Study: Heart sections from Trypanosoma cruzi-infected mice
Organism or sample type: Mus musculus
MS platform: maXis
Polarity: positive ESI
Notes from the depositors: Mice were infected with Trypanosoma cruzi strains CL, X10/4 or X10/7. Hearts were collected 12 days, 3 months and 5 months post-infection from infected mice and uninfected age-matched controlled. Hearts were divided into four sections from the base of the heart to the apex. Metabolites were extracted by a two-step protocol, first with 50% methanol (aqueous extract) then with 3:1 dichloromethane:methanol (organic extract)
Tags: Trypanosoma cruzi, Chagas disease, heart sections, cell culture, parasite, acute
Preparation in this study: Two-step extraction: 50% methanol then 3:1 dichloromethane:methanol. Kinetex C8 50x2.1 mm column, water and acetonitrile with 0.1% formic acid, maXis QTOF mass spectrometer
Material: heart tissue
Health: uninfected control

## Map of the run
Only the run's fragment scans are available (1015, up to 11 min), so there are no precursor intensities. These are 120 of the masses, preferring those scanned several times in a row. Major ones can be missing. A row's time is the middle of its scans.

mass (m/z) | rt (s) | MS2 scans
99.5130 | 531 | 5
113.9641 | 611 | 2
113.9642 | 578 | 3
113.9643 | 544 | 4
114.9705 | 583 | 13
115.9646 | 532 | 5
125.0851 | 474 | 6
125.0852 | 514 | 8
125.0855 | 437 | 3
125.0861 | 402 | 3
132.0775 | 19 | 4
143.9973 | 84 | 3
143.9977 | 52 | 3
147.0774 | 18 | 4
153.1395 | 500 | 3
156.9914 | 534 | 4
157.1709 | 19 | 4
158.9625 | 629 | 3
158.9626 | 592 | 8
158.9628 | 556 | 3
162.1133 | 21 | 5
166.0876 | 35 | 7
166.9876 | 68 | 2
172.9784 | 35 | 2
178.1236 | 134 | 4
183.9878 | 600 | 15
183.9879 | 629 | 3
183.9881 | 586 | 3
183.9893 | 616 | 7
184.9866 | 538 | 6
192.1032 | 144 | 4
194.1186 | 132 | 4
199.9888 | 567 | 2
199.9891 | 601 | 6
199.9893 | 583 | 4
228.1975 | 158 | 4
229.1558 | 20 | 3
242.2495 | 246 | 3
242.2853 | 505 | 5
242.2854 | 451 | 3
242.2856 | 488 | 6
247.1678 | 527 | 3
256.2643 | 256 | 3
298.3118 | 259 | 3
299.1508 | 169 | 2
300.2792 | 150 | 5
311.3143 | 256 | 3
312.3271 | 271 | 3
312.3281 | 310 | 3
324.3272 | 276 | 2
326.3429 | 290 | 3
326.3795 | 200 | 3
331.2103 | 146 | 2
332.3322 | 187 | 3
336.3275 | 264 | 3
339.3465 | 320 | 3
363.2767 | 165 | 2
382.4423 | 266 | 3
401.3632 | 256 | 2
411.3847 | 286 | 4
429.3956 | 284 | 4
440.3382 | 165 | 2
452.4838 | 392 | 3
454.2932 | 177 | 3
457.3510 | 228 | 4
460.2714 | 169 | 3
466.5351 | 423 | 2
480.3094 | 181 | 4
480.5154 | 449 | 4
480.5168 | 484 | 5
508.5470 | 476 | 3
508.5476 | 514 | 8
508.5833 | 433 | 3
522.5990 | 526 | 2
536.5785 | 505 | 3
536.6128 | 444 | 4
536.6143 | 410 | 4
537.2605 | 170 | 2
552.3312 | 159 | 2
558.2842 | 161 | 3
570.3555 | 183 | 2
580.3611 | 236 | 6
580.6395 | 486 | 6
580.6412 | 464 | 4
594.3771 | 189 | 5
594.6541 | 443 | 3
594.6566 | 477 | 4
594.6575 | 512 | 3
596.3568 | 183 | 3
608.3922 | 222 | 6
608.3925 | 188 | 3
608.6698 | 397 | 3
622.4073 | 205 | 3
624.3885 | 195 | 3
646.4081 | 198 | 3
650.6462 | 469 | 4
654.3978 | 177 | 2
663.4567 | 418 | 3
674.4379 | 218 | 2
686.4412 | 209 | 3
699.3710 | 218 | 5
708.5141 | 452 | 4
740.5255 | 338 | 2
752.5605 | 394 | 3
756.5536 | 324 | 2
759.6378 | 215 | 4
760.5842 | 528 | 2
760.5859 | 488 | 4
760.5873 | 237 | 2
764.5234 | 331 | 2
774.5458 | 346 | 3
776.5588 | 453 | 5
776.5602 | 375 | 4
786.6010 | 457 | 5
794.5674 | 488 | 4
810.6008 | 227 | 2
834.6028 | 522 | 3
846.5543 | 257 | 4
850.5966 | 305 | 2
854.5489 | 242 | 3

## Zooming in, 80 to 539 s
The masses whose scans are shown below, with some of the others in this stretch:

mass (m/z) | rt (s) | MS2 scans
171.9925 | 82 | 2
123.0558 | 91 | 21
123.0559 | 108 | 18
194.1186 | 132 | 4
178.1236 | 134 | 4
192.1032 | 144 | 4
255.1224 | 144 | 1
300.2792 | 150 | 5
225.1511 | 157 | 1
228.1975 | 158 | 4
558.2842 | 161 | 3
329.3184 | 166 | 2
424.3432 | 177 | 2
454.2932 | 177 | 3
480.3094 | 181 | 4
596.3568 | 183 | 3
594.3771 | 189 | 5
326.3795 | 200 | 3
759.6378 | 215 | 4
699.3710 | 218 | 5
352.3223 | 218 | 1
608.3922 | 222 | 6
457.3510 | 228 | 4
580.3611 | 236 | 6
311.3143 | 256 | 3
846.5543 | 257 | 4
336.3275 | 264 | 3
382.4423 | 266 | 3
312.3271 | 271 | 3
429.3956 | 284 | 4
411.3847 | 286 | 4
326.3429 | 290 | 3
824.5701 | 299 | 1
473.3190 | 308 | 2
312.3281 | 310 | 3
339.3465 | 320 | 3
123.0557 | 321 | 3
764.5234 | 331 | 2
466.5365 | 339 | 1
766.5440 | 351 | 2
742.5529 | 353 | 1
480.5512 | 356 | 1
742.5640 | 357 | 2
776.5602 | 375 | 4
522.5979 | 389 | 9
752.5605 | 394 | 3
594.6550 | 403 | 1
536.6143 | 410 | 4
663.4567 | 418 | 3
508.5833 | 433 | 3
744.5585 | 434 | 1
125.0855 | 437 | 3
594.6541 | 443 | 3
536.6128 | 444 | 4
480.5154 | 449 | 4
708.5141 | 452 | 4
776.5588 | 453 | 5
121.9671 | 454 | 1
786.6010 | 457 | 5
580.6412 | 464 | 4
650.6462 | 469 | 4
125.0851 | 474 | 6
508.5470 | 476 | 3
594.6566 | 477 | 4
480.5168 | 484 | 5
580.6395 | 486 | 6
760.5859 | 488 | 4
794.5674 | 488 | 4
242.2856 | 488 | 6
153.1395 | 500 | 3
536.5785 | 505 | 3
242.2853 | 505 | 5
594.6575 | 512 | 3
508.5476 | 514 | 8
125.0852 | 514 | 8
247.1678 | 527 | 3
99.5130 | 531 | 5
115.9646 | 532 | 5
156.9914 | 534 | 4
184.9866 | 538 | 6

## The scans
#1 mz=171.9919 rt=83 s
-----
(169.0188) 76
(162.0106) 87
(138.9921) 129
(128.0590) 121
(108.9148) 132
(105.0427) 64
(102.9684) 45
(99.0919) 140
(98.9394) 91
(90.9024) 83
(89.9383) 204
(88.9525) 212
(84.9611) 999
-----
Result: Reads as inorganic or metal-containing ion. A better scan would help confirm this. Confidence 0.78.

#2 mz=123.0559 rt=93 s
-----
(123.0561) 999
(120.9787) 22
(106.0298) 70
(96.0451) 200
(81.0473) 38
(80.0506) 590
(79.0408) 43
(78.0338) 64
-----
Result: Mass differences fit NH3 to 106.0298, HCN to 96.0451, HNCO to 80.0506, CH3NO to 78.0338. Likely Nicotinamide, NC(=O)c1cccnc1 (C6H6N2O, [M+H]+). Confidence 0.89.
Candidates for C6H6N2O [M+H]+, with the chance of each: Nicotinamide, NC(=O)c1cccnc1, p=0.89; other, p=0.11

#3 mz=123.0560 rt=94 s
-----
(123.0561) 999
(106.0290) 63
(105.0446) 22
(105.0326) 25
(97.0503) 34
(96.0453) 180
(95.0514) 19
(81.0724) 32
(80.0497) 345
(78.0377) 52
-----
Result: Mass differences fit NH3 to 106.0290, HCN to 96.0453, HNCO to 80.0497. Likely Nicotinamide, NC(=O)c1cccnc1 (C6H6N2O, [M+H]+). Confidence 0.89.
Candidates for C6H6N2O [M+H]+, with the chance of each: Nicotinamide, NC(=O)c1cccnc1, p=0.89; other, p=0.11

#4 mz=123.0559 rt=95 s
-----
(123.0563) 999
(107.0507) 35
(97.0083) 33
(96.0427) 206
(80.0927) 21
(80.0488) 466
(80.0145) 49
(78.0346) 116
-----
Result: Mass differences fit CH3NO to 78.0346. Likely Nicotinamide, NC(=O)c1cccnc1 (C6H6N2O, [M+H]+). Confidence 0.88.
Candidates for C6H6N2O [M+H]+, with the chance of each: Nicotinamide, NC(=O)c1cccnc1, p=0.88; other, p=0.12

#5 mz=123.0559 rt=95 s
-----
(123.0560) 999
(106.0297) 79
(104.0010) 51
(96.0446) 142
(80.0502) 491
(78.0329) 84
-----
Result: Mass differences fit NH3 to 106.0297, HCN to 96.0446, HNCO to 80.0502. Likely Nicotinamide, NC(=O)c1cccnc1 (C6H6N2O, [M+H]+). A better scan would help confirm this. Confidence 0.80.
Candidates for C6H6N2O [M+H]+, with the chance of each: Nicotinamide, NC(=O)c1cccnc1, p=0.80; other, p=0.20

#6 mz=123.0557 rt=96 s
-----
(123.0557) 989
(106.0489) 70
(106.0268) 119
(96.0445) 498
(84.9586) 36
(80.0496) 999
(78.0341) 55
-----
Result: Mass differences fit HCN to 96.0445, HNCO to 80.0496. Assigned product ions: 96.0445 C5H6NO+, 80.0496 C5H6N+, 78.0341 C5H4N+. Likely Nicotinamide, NC(=O)c1cccnc1 (C6H6N2O, [M+H]+). Confidence 0.89.
Candidates for C6H6N2O [M+H]+, with the chance of each: Nicotinamide, NC(=O)c1cccnc1, p=0.89; other, p=0.11

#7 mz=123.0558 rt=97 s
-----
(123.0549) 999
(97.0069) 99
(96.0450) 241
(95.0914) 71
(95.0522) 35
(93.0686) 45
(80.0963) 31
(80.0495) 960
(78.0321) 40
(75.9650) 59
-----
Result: Mass differences fit HCN to 96.0450, HNCO to 80.0495. Likely Nicotinamide, NC(=O)c1cccnc1 (C6H6N2O, [M+H]+). A better scan would help confirm this. Confidence 0.85.
Candidates for C6H6N2O [M+H]+, with the chance of each: Nicotinamide, NC(=O)c1cccnc1, p=0.85; other, p=0.15

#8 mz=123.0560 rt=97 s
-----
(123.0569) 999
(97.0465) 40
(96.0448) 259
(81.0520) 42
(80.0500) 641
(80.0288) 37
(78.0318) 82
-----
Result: Mass differences fit HCN to 96.0448, HNCO to 80.0500. Likely Nicotinamide, NC(=O)c1cccnc1 (C6H6N2O, [M+H]+). Confidence 0.90.
Candidates for C6H6N2O [M+H]+, with the chance of each: Nicotinamide, NC(=O)c1cccnc1, p=0.90; other, p=0.10

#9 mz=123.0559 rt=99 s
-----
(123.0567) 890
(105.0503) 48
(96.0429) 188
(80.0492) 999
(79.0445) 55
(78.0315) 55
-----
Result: Mass differences fit HNCO to 80.0492. Likely Nicotinamide, NC(=O)c1cccnc1 (C6H6N2O, [M+H]+). A better scan would help confirm this. Confidence 0.86.
Candidates for C6H6N2O [M+H]+, with the chance of each: Nicotinamide, NC(=O)c1cccnc1, p=0.86; other, p=0.14

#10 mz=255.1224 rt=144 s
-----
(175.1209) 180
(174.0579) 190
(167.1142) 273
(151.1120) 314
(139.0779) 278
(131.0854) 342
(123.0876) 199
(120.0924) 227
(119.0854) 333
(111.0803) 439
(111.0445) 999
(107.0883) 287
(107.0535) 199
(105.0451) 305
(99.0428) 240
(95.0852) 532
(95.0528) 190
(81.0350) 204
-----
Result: Small ions: 131.0854 C10H11+, 119.0854 C9H11+. Formula: undetermined. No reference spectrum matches.

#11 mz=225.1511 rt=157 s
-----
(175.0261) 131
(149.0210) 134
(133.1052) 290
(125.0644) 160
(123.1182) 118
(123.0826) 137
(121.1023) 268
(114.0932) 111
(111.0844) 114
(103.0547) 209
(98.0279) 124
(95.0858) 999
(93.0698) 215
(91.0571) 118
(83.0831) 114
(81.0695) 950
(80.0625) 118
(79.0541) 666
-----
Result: Small ions: 123.1182 C9H15+, 121.1023 C9H13+. Formula: undetermined. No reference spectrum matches.

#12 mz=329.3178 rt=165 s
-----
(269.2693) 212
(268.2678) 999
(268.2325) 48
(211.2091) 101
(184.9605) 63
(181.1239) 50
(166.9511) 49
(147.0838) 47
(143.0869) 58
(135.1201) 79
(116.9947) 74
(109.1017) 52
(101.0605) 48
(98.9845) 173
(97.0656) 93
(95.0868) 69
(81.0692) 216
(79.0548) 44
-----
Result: Best ion formula, uncertain: C19H41N2O2+. Much of the strong signal is not assigned to this ion.

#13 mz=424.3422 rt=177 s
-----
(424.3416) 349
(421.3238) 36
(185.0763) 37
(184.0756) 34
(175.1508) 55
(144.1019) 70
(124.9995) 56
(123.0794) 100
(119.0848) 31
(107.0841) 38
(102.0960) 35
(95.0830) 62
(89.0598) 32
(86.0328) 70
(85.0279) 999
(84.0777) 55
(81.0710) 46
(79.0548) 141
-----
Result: Assigned ions: 144.1019 C7H14NO2+, 123.0794 C8H11O+, 85.0279 C4H5O2+, 81.0710 C6H9+, 79.0548 C6H7+. The ion is C25H46NO4+. Confidence 0.99.

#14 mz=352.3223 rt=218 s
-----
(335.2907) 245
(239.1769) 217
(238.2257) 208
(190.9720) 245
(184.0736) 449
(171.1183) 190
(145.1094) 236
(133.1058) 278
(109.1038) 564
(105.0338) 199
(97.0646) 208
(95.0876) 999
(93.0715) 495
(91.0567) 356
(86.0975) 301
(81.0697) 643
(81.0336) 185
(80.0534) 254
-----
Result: Small ions: 86.0975 C5H12N+, 81.0697 C6H9+. Formula: undetermined. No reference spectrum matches.

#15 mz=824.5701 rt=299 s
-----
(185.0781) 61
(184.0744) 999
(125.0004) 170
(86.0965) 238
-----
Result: Best ion formula, uncertain: C44H84NNaO9P+. This ion alone may not settle the call. Confidence 0.78.

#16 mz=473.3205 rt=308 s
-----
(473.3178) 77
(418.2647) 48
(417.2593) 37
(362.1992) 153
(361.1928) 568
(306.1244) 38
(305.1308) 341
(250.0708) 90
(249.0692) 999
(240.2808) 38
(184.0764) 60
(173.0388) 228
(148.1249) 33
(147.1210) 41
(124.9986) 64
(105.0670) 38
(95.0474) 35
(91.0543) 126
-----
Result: Likely formula C29H45O3P ([M+H]+, ion C29H46O3P+). Confidence 0.85. Class: Benzene and substituted derivatives.
Candidates for C29H45O3P [M+H]+, with the chance of each: CC(C)(C)c1ccc(OP(C)(=O)Oc2ccc(C(C)(C)C)cc2C(C)(C)C)c(C(C)(C)C)c1, p=0.25; bis(2,4-ditert-butylphenyl) methyl phosphite, COP(Oc1ccc(C(C)(C)C)cc1C(C)(C)C)Oc1ccc(C(C)(C)C)cc1C(C)(C)C, p=0.14; Cc1cc(C(C)(C)C)c(OP(O)Oc2ccc(C(C)(C)C)cc2C(C)(C)C)c(C(C)(C)C)c1, p=0.11; other, p=0.50

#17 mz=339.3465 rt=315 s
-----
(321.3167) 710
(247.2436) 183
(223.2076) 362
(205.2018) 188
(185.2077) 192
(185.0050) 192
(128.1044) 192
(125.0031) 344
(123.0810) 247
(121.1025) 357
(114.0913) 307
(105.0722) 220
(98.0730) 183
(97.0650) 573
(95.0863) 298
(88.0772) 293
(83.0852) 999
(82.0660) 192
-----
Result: Small ions: 121.1025 C9H13+, 95.0863 C7H11+, 83.0852 C6H11+, 82.0660 C5H8N+. Formula: undetermined. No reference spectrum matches.

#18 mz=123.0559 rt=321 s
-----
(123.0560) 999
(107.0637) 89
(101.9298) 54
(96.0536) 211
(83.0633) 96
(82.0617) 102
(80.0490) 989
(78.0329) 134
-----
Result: Mass differences fit HNCO to 80.0490. Likely formula C6H6N2O ([M+H]+, ion C6H7N2O+). A better scan would help confirm this. Confidence 0.73.

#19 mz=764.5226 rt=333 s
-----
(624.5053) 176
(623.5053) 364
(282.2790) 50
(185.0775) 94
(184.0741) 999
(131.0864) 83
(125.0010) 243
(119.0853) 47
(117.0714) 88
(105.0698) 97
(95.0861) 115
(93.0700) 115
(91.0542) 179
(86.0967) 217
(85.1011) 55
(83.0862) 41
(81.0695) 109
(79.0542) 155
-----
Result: Mass differences fit C2H8NO4P to 623.5053. Peaks explained: 95.0861 C7H11+, 93.0700 C7H9+, 91.0542 C7H7+, 86.0967 C5H12N+, 81.0695 C6H9+, 79.0542 C6H7+. Best ion formula, uncertain: C43H75NO8P+. Confidence 0.76.

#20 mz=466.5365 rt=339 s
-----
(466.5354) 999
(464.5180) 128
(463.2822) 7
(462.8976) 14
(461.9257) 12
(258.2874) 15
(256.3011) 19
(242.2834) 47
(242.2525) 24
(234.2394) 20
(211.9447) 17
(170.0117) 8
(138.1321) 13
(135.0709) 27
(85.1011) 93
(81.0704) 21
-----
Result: Assigned product ions: 256.3011 C17H38N+, 242.2834 C16H36N+, 85.1011 C6H13+. Best ion formula, uncertain: C32H68N+.

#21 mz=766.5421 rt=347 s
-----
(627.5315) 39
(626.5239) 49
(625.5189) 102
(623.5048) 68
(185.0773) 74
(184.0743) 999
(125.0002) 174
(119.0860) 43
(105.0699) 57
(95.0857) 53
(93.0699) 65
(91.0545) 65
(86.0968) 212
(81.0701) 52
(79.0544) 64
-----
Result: Best ion formula, uncertain: C43H77NO8P+. A better scan would help confirm this. Confidence 0.76.

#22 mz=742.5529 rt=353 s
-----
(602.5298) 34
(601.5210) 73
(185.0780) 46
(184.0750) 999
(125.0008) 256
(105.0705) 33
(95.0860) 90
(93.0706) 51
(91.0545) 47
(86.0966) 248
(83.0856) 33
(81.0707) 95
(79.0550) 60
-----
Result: Small ions: 95.0860 C7H11+, 93.0706 C7H9+, 86.0966 C5H12N+, 81.0707 C6H9+, 79.0550 C6H7+. Formula: undetermined. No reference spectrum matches.

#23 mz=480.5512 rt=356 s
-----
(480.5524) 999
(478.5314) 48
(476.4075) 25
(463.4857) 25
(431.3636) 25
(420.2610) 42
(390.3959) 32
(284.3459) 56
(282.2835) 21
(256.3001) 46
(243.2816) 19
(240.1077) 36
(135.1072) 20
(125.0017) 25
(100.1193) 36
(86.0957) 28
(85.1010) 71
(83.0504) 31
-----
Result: Best ion formula, uncertain: C33H70N+.

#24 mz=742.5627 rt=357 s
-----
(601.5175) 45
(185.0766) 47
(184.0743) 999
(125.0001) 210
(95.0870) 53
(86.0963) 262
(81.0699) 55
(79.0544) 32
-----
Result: Small ions: 95.0870 C7H11+, 86.0963 C5H12N+, 81.0699 C6H9+. Formula: undetermined. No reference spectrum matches.

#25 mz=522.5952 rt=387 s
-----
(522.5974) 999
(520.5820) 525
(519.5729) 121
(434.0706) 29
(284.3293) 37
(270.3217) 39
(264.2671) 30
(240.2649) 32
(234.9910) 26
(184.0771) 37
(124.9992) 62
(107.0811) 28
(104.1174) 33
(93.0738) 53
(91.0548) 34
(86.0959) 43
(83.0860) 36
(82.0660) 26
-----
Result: Best ion formula, uncertain: C36H76N+.

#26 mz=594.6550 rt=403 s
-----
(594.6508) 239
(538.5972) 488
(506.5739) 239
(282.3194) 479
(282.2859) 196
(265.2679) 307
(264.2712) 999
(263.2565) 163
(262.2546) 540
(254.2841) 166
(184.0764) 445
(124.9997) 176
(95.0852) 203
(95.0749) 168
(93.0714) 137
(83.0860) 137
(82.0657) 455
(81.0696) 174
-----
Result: Small ions: 83.0860 C6H11+, 82.0657 C5H8N+. Formula: undetermined. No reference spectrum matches.

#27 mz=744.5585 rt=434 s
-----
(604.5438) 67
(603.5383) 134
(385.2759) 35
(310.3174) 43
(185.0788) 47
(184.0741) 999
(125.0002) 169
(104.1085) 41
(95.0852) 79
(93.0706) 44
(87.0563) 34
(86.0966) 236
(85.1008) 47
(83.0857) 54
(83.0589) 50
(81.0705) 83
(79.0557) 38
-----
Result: Mass differences fit C2H8NO4P to 603.5383. Best ion formula, uncertain: C41H79NO8P+. A better scan would help confirm this. Confidence 0.76.

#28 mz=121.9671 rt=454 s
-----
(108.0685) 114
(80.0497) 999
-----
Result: Reads as inorganic or metal-containing ion. A better scan would help confirm this. Confidence 0.67.

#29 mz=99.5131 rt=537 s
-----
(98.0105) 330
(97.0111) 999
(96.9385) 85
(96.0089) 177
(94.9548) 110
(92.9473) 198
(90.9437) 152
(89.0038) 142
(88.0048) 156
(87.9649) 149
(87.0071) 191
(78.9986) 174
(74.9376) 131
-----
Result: Formula: undetermined. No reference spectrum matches.

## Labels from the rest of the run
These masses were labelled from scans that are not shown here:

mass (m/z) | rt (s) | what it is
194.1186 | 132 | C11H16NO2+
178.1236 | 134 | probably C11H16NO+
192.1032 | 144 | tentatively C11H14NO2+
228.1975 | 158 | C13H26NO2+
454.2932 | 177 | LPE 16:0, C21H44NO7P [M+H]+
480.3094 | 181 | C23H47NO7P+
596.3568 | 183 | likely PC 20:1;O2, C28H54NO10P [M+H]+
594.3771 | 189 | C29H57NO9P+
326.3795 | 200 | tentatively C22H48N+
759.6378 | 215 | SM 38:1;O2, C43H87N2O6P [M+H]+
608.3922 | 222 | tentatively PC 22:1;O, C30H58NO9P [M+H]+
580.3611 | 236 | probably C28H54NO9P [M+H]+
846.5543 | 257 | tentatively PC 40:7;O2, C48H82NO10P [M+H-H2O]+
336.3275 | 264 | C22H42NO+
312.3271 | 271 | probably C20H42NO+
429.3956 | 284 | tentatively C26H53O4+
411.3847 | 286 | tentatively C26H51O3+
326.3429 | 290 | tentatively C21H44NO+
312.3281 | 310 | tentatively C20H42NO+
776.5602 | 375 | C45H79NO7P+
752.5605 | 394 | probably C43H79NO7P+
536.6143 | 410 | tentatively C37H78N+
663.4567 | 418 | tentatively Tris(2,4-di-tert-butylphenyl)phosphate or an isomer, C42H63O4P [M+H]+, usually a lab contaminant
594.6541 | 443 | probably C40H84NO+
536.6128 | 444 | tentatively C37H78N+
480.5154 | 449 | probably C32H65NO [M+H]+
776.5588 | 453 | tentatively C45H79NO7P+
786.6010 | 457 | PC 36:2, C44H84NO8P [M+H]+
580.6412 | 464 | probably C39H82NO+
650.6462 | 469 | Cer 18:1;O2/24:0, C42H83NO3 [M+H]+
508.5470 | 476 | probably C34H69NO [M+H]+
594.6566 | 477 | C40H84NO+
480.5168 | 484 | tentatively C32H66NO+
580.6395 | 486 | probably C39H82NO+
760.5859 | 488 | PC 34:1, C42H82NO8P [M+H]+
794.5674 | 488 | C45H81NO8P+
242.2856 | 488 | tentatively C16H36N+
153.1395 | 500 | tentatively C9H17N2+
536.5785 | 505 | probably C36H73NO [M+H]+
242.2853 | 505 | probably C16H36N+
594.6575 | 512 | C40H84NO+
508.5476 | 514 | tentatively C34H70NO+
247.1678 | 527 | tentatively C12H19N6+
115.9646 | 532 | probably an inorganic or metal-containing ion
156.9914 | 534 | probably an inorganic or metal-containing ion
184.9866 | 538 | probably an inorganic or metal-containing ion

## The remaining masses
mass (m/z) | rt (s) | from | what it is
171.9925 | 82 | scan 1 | probably an inorganic or metal-containing ion
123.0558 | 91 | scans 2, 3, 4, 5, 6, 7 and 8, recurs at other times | likely Nicotinamide, C6H6N2O [M+H]+ (perhaps background, or a peak's tail)
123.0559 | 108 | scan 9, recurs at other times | likely Nicotinamide, C6H6N2O [M+H]+ (perhaps background, or a peak's tail)
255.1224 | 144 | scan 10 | not assigned
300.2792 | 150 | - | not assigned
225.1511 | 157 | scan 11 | not assigned
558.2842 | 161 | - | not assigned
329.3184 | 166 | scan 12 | tentatively C19H41N2O2+ (the spectrum may be mixed)
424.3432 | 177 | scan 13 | C25H46NO4+
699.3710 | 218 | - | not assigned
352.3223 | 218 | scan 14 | not assigned
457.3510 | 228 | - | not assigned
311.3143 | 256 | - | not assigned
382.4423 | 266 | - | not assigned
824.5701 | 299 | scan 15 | tentatively C44H84NNaO9P+
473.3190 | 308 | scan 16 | probably C29H45O3P [M+H]+
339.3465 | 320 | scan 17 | not assigned
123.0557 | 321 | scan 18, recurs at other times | probably C6H6N2O [M+H]+ (perhaps background, or a peak's tail)
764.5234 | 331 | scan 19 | tentatively C43H75NO8P+
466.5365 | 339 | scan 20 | tentatively C32H68N+
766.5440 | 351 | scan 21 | tentatively C43H77NO8P+
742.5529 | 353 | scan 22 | not assigned
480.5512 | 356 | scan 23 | tentatively C33H70N+
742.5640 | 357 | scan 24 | not assigned
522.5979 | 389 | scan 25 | tentatively C36H76N+
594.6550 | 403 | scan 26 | not assigned
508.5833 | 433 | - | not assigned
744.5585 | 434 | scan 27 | tentatively C41H79NO8P+
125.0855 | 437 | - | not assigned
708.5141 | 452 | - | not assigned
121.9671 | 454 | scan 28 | probably an inorganic or metal-containing ion
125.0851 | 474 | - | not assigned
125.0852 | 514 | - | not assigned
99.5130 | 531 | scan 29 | not assigned